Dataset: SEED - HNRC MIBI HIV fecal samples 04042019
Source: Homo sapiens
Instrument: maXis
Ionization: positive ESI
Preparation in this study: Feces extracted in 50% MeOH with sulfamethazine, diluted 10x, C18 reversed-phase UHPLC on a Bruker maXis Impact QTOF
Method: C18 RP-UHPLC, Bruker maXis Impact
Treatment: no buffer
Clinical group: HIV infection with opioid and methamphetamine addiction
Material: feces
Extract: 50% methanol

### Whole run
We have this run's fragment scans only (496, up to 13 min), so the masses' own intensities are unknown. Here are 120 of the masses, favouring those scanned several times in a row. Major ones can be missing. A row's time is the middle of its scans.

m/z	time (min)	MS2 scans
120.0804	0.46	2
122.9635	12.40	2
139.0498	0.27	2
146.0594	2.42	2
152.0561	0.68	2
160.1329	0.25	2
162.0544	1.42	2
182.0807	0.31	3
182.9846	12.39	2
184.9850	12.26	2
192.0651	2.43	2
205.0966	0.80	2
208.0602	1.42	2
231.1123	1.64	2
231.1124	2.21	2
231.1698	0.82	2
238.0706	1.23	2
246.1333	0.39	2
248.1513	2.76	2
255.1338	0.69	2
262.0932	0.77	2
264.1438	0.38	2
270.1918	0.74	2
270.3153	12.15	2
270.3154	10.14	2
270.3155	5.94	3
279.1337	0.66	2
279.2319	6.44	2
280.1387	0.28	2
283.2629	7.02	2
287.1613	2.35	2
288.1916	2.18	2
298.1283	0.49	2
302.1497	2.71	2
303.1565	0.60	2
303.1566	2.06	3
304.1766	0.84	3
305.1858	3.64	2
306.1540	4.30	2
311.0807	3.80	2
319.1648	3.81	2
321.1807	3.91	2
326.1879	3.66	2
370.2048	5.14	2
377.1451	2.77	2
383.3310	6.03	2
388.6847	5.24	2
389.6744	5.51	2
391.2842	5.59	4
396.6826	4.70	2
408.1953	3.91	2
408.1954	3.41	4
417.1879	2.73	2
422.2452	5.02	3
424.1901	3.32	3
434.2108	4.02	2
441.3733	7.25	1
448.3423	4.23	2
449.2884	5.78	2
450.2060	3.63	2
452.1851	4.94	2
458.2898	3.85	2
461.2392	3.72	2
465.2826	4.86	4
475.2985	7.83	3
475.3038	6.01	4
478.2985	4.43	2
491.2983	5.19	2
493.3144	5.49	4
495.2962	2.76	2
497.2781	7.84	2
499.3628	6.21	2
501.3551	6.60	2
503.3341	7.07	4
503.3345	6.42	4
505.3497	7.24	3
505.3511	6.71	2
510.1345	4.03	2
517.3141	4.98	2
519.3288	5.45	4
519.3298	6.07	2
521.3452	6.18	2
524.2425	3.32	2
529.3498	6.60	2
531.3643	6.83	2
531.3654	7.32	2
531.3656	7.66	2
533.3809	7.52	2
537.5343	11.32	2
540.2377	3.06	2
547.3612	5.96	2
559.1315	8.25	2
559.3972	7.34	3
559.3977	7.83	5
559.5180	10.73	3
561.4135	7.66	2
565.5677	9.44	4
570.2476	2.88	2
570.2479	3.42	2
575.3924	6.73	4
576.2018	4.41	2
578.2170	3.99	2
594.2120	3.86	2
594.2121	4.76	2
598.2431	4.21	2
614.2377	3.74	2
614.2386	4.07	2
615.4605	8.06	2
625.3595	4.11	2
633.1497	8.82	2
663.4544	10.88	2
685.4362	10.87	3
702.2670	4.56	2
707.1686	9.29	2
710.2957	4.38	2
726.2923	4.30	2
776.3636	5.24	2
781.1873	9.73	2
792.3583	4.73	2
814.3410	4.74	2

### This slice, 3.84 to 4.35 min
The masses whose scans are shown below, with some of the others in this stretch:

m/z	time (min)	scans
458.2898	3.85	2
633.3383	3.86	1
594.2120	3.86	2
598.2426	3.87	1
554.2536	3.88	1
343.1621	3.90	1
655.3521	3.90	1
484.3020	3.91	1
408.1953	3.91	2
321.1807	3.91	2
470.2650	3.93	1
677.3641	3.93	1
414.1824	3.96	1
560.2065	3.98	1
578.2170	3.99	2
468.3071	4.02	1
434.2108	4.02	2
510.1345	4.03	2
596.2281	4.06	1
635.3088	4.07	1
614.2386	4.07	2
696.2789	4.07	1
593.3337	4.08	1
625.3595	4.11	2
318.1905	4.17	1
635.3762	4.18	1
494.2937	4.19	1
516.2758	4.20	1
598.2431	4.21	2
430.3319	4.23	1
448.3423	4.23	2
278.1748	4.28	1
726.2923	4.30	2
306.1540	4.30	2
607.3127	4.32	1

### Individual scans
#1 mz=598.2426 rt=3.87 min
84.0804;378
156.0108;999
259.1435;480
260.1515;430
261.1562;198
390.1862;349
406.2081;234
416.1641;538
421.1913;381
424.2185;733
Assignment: Low-mass fragments fit 84.0804 C5H10N+. Often a marker: 84.0804 (lysine or pipecolate immonium); isomers are possible. Formula: undetermined. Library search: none.

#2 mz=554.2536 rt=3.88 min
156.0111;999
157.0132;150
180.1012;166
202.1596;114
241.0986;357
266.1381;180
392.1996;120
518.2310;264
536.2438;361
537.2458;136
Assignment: Likely formula C26H39N3O8S ([M+H]+, ion C26H40N3O8S+). Confidence 0.95.
Peak assignments:
156.0111 C6H6NO2S+
180.1012 C10H14NO2+
241.0986 C11H17N2O2S+
266.1381 C14H20NO4+
392.1996 C20H30N3O3S+ (C6H10O5 lost)
518.2310 C26H36N3O6S+ (2 H2O lost)

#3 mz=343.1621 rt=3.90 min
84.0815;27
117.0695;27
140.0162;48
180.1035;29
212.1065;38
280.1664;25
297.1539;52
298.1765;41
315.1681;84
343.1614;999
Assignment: Tentative composition C17H24N2NaO4+.

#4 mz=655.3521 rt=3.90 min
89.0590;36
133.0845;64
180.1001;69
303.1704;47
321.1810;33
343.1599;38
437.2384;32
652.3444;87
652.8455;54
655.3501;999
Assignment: Low-mass fragments fit 89.0590 C4H9O2+. Often a marker: 89.0590 (polyethylene glycol unit); isomers are possible. Formula: undetermined. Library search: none.

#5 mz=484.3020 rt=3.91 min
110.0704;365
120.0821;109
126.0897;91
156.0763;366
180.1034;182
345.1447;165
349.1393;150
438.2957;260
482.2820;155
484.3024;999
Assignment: Tentative composition C24H42N3O7+. This scan alone may not settle the call.

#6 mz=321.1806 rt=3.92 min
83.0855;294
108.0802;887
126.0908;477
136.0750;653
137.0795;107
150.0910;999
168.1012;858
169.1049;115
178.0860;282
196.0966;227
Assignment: Composition C17H25N2O4+; not identified further. Confidence 1.00.
Peak assignments:
83.0855 C6H11+
108.0802 C7H10N+
126.0908 C7H12NO+ (C10H13NO3 lost)
136.0750 C8H10NO+ (C9H15NO3 lost)
150.0910 C9H12NO+ (C8H13NO3 lost)
168.1012 C9H14NO2+ (C8H11NO2 lost)
178.0860 C10H12NO2+ (C7H13NO2 lost)
196.0966 C10H14NO3+ (C7H11NO lost)

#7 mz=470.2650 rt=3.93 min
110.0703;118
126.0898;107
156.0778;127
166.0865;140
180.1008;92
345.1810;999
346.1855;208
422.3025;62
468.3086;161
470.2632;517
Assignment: Tentative composition C26H36N3O5+. Possibly formed in the source. Confidence 0.86.
Peak assignments:
110.0703 C5H8N3+
166.0865 C9H12NO2+
180.1008 C10H14NO2+
345.1810 C19H25N2O4+ (C7H11NO lost)
470.2632 C26H36N3O5+ (precursor)

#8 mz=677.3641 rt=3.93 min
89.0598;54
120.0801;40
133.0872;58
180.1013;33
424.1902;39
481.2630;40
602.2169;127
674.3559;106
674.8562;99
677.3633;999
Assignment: Low-mass fragments fit 120.0801 C8H10N+, 89.0598 C4H9O2+. Often a marker: 120.0801 (phenylalanine immonium), 89.0598 (polyethylene glycol unit); isomers are possible. Formula: undetermined. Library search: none.

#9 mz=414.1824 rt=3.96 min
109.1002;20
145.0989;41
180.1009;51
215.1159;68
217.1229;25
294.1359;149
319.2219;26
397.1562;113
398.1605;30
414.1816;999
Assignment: Tentatively CC(C)CN(CC(O)C(N)Cc1ccccc1)S(=O)(=O)c1ccc(N)cc1 (C20H29N3O3S, [M+Na]+). Another ion of the same compound would help confirm this. Confidence 0.65.
Peak assignments:
109.1002 C8H13+
180.1009 C10H14NO2+
397.1562 C20H26N2NaO3S+ (NH3 lost)
414.1816 C20H29N3NaO3S+ (precursor)

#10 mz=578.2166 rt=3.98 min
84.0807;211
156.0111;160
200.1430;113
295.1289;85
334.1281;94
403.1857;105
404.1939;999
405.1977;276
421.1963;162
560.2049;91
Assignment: Low-mass fragments fit 84.0807 C5H10N+. Often a marker: 84.0807 (lysine or pipecolate immonium); isomers are possible. Tentative formulas, best first: C27H36N3O9S+ 0.16. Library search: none.

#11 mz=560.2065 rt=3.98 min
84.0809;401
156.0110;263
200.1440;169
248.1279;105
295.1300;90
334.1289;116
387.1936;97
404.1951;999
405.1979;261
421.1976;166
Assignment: Low-mass fragments fit 84.0809 C5H10N+. Often a marker: 84.0809 (lysine or pipecolate immonium); isomers are possible. Formula: undetermined. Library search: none.

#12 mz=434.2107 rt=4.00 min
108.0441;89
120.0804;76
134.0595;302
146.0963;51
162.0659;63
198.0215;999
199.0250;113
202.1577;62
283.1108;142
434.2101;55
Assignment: Likely CC(=O)Nc1ccc(S(=O)(=O)N(CC(C)C)CC(O)C(N)Cc2ccccc2)cc1 (C22H31N3O4S, [M+H]+). Confidence 0.77.
Possible structures for C22H31N3O4S [M+H]+ (probability):
CC(=O)Nc1ccc(S(=O)(=O)N(CC(C)C)CC(O)C(N)Cc2ccccc2)cc1 0.77
none of these 0.23
Peak assignments:
108.0441 C6H6NO+
120.0804 C8H10N+ from *C(N)Cc1ccccc1
134.0595 C8H8NO+ from *c1ccc(NC(C)=O)cc1
146.0963 C10H12N+
162.0659 C8H8N3O+
198.0215 C8H8NO3S+ from *S(=O)(=O)c1ccc(NC(C)=O)cc1
202.1577 C14H20N+
283.1108 C13H19N2O3S+ from *CN(CC(C)C)S(=O)(=O)c1ccc(NC(C)=O)cc1
434.2101 C22H32N3O4S+ (precursor)

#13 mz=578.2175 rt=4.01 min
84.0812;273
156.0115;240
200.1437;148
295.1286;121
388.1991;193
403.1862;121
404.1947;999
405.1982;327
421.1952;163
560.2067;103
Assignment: Precursor loses H2O to 560.2067. Low-mass fragments fit 84.0812 C5H10N+. Often a marker: 84.0812 (lysine or pipecolate immonium); isomers are possible. Formula: undetermined. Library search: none.

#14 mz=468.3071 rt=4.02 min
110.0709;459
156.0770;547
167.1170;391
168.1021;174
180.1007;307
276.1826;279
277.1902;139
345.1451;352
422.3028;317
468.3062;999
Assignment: Tentative composition C24H42N3O6+. This scan alone may not settle the call. Confidence 0.78.
Peak assignments:
110.0709 C5H8N3+
156.0770 C6H10N3O2+
167.1170 C9H15N2O+
168.1021 C9H14NO2+
180.1007 C10H14NO2+
276.1826 C16H24N2O2+•
277.1902 C16H25N2O2+ (C8H17NO4 lost)
468.3062 C24H42N3O6+ (precursor)

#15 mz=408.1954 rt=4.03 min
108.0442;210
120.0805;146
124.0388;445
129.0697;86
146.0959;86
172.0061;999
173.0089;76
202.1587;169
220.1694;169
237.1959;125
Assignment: Tentatively CC(C)CN(CC(O)C(N)Cc1ccccc1)S(=O)(=O)c1ccc(N)c(O)c1 or a related isomer (C20H29N3O4S, [M+H]+). Confidence 0.51. Class: Benzene and substituted derivatives.
Possible structures for C20H29N3O4S [M+H]+ (probability):
CC(C)CN(CC(O)C(N)Cc1ccccc1)S(=O)(=O)c1ccc(N)c(O)c1 0.36
CC(C)CN(CC(O)C(N)Cc1ccccc1)S(=O)(=O)c1ccc(O)c(N)c1 0.11
CC(C)CN(CC(O)C(N)Cc1ccccc1)S(=O)(=O)c1ccc(NO)cc1 0.04
none of these 0.49
Peak assignments:
108.0442 C6H6NO+
120.0805 C8H10N+
124.0388 C6H6NO2+
129.0697 C10H9+
146.0959 C10H12N+
172.0061 C6H6NO3S+
202.1587 C14H20N+
220.1694 C14H22NO+ (C6H8N2O3S lost)
237.1959 C14H25N2O+ (C6H5NO3S lost)

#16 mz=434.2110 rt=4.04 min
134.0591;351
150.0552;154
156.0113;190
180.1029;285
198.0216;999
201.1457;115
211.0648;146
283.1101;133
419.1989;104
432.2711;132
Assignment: Likely CC(=O)Nc1ccc(S(=O)(=O)N(CC(C)C)CC(O)C(N)Cc2ccccc2)cc1 (C22H31N3O4S, [M+H]+). This scan alone may not settle the call. Confidence 0.71.
Possible structures for C22H31N3O4S [M+H]+ (probability):
CC(=O)Nc1ccc(S(=O)(=O)N(CC(C)C)CC(O)C(N)Cc2ccccc2)cc1 0.71
none of these 0.29
Peak assignments:
134.0591 C8H8NO+ from *c1ccc(NC(C)=O)cc1
150.0552 C8H8NO2+
156.0113 C6H6NO2S+
198.0216 C8H8NO3S+ from *S(=O)(=O)c1ccc(NC(C)=O)cc1
211.0648 C10H13NO2S+•
283.1101 C13H19N2O3S+ from *CN(CC(C)C)S(=O)(=O)c1ccc(NC(C)=O)cc1

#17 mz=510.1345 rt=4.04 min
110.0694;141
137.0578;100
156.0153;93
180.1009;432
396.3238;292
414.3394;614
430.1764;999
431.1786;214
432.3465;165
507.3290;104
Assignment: Precursor loses SO3 to 430.1764. Formula: undetermined. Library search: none.

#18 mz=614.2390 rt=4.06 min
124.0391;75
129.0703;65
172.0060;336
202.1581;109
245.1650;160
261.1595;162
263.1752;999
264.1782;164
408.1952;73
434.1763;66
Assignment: Low-mass fragments fit 124.0391 C6H6NO2+. Formula: undetermined. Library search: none.

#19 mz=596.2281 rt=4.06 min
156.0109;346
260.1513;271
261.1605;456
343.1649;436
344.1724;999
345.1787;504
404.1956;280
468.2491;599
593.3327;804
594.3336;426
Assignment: Formula: undetermined. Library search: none.

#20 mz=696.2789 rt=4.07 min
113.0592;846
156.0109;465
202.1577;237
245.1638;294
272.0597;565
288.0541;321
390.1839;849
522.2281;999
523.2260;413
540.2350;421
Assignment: Formula: undetermined. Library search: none.

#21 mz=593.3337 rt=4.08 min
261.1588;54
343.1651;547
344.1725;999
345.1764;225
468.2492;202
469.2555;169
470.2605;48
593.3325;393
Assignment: Likely formula C33H44N4O6 ([M+H]+, ion C33H45N4O6+). Confidence 0.73.
Possible structures for C33H44N4O6 [M+H]+ (probability):
CCC1=C(C)C(Cc2[nH]c(C=C3N=C(CC4NC(=O)C(C)C4CC)C(C)=C3CCC(=O)O)c(CCC(=O)O)c2C)NC1=O (in silico) 0.16
none of these 0.84
Peak assignments:
261.1588 C15H21N2O2+
343.1651 C19H23N2O4+
344.1725 C19H24N2O4+•
593.3325 C33H45N4O6+ (precursor)

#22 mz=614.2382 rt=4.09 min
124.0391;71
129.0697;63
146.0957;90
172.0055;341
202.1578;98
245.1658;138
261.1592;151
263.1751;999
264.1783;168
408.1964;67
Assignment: Low-mass fragments fit 146.0957 C10H12N+, 129.0697 C10H9+, 124.0391 C6H6NO2+. Formula: undetermined. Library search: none.

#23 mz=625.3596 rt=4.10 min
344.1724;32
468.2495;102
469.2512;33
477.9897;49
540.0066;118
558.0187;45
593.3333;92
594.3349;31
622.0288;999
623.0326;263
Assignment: Composition C34H49N4O7+; not identified further. This scan alone may not settle the call. Some main peaks are unassigned, so the spectrum may be mixed.

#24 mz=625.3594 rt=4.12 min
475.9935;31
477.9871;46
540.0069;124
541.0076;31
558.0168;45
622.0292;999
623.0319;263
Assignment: Composition C34H49N4O7+; not identified further. This scan alone may not settle the call. Some main peaks are unassigned, so the spectrum may be mixed.

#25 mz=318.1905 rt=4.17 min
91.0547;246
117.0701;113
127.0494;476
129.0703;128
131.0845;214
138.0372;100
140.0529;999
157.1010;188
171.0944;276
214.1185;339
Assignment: Low-mass fragments fit 127.0494 C5H7N2O2+, 117.0701 C9H9+, 91.0547 C7H7+. Often a marker: 91.0547 (benzyl or tropylium); isomers are possible. Formula: undetermined. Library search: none.

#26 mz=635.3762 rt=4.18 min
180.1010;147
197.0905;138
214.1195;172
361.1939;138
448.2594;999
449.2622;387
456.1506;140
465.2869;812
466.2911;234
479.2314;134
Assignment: Likely CC(C)c1nc(CN(C)C(=O)NC(CCN2CCOCC2)C(=O)NC(CCC(N)Cc2ccccc2)Cc2ccccc2)cs1 (C35H50N6O3S, [M+H]+). Confidence 0.73.
Possible structures for C35H50N6O3S [M+H]+ (probability):
CC(C)c1nc(CN(C)C(=O)NC(CCN2CCOCC2)C(=O)NC(CCC(N)Cc2ccccc2)Cc2ccccc2)cs1 0.73
none of these 0.27
Peak assignments:
180.1010 C10H14NO2+
197.0905 C9H13N2O3+
214.1195 C12H14N4+•
361.1939 C20H29N2O2S+
479.2314 C26H33N5O2S+•

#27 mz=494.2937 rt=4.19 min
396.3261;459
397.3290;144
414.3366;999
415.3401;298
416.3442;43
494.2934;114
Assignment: Likely formula C27H43NO5S ([M+H]+, ion C27H44NO5S+). Confidence 0.81.
Peak assignments:
396.3261 C27H42NO+ (H2O4S lost)
414.3366 C27H44NO2+ (SO3 lost)
494.2934 C27H44NO5S+ (precursor)

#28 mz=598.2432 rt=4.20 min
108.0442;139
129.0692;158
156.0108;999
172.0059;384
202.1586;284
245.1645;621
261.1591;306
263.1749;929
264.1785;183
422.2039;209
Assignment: Low-mass fragments fit 129.0692 C10H9+, 108.0442 C6H6NO+. Formula: undetermined. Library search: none.

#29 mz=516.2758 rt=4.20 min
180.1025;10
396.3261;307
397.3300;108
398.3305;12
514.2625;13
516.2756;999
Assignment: Elutes with scan 27, and together they fit one molecule, C27H43NO5S, as [M+H]+ there and [M+Na]+ here. So this ion is probably C27H43NNaO5S+.

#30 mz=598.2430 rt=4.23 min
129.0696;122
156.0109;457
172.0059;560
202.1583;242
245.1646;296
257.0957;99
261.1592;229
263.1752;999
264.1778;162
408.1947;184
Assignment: Low-mass fragments fit 129.0696 C10H9+. Formula: undetermined. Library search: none.

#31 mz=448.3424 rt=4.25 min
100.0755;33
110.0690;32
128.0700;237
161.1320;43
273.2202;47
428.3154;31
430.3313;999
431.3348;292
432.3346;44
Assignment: Composition C27H46NO4+; not identified further. Confidence 1.00. Class: Steroids and steroid derivatives.
Peak assignments:
128.0700 C6H10NO2+
161.1320 C12H17+
273.2202 C19H29O+ (C8H17NO3 lost)
430.3313 C27H44NO3+ (H2O lost)

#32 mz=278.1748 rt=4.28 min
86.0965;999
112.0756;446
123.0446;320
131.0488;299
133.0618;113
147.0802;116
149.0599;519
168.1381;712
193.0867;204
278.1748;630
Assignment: Likely O=C(CCCCc1ccc(O)c(O)c1)N1CCCCC1 (C16H23NO3, [M+H]+). Confidence 0.75.
Possible structures for C16H23NO3 [M+H]+ (probability):
O=C(CCCCc1ccc(O)c(O)c1)N1CCCCC1 0.75
none of these 0.25
Peak assignments:
86.0965 C5H12N+ from *N1CCCCC1
112.0756 C6H10NO+ from *C(=O)N1CCCCC1
123.0446 C7H7O2+ from *Cc1ccc(O)c(O)c1
131.0488 C9H7O+ (C7H17NO2 lost)
147.0802 C10H11O+ (C6H13NO2 lost)
149.0599 C9H9O2+ (C7H15NO lost)
168.1381 C10H18NO+ from *CCCCC(=O)N1CCCCC1
278.1748 C16H24NO3+ (precursor)

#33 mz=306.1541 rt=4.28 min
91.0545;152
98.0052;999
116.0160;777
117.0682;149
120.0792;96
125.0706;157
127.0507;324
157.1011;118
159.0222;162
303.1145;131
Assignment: Low-mass fragments fit 125.0706 C6H9N2O+, 91.0545 C7H7+. Often a marker: 91.0545 (benzyl or tropylium); isomers are possible. Formula: undetermined. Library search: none.

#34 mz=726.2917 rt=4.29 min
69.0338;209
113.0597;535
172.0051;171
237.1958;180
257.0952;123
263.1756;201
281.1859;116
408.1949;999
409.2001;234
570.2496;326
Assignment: Low-mass fragments fit 113.0597 C6H9O2+, 69.0338 C4H5O+. Formula: undetermined. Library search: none.

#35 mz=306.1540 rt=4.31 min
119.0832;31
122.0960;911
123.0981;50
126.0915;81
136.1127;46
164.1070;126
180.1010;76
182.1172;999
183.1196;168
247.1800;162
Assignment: Tentative formulas, best first: C13H24NO7+ 0.60. If C13H24NO7+: peaks explained: 182.1172 C10H16NO2+, 180.1010 C10H14NO2+, 164.1070 C10H14NO+. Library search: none.

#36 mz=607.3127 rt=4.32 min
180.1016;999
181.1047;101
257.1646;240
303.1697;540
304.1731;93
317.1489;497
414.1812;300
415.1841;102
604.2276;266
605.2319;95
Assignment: Likely formula C33H42N4O7 ([M+H]+, ion C33H43N4O7+). Confidence 0.84.
Peak assignments:
180.1016 C10H14NO2+
257.1646 C16H21N2O+
303.1697 C17H23N2O3+
317.1489 C17H21N2O4+

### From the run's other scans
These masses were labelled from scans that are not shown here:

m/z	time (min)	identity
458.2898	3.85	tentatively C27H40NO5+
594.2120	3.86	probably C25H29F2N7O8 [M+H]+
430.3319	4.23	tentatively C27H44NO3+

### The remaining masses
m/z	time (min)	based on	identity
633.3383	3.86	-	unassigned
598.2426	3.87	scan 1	unassigned
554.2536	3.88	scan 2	probably C26H39N3O8S [M+H]+
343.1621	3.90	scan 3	tentatively C17H24N2NaO4+
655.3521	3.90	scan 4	unassigned
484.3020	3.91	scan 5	tentatively C24H42N3O7+
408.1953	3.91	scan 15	tentatively CC(C)CN(CC(O)C(N)Cc1ccccc1)S(=O)(=O)c1ccc(N)c(O)c1 or an isomer, C20H29N3O4S [M+H]+
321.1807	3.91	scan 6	C17H25N2O4+
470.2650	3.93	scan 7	tentatively C26H36N3O5+
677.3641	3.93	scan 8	unassigned
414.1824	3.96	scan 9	tentatively CC(C)CN(CC(O)C(N)Cc1ccccc1)S(=O)(=O)c1ccc(N)cc1, C20H29N3O3S [M+Na]+
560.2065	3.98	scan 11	unassigned
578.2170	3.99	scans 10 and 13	unassigned
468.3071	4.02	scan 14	tentatively C24H42N3O6+
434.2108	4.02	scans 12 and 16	likely CC(=O)Nc1ccc(S(=O)(=O)N(CC(C)C)CC(O)C(N)Cc2ccccc2)cc1, C22H31N3O4S [M+H]+
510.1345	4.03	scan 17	unassigned
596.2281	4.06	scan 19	unassigned
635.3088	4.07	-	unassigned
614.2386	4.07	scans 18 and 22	unassigned
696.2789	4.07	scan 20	unassigned
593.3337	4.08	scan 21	probably C33H44N4O6 [M+H]+
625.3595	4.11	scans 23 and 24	probably C34H49N4O7+ (the spectrum may be mixed)
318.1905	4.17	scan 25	unassigned
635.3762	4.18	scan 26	likely CC(C)c1nc(CN(C)C(=O)NC(CCN2CCOCC2)C(=O)NC(CCC(N)Cc2ccccc2)Cc2ccccc2)cs1, C35H50N6O3S [M+H]+
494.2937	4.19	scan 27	probably C27H43NO5S [M+H]+
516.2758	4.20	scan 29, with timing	probably [M+Na]+ of the molecule that gives 494.2937 (C27H43NO5S)
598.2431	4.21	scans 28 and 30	unassigned
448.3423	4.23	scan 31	C27H46NO4+
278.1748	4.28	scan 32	likely O=C(CCCCc1ccc(O)c(O)c1)N1CCCCC1, C16H23NO3 [M+H]+
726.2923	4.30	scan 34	unassigned
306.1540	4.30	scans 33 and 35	unassigned
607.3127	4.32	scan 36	probably C33H42N4O7 [M+H]+

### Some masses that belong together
- At 4.19 min, 2 masses probably come from one molecule, C27H43NO5S: 494.2937 [M+H]+ and 516.2758 [M+Na]+.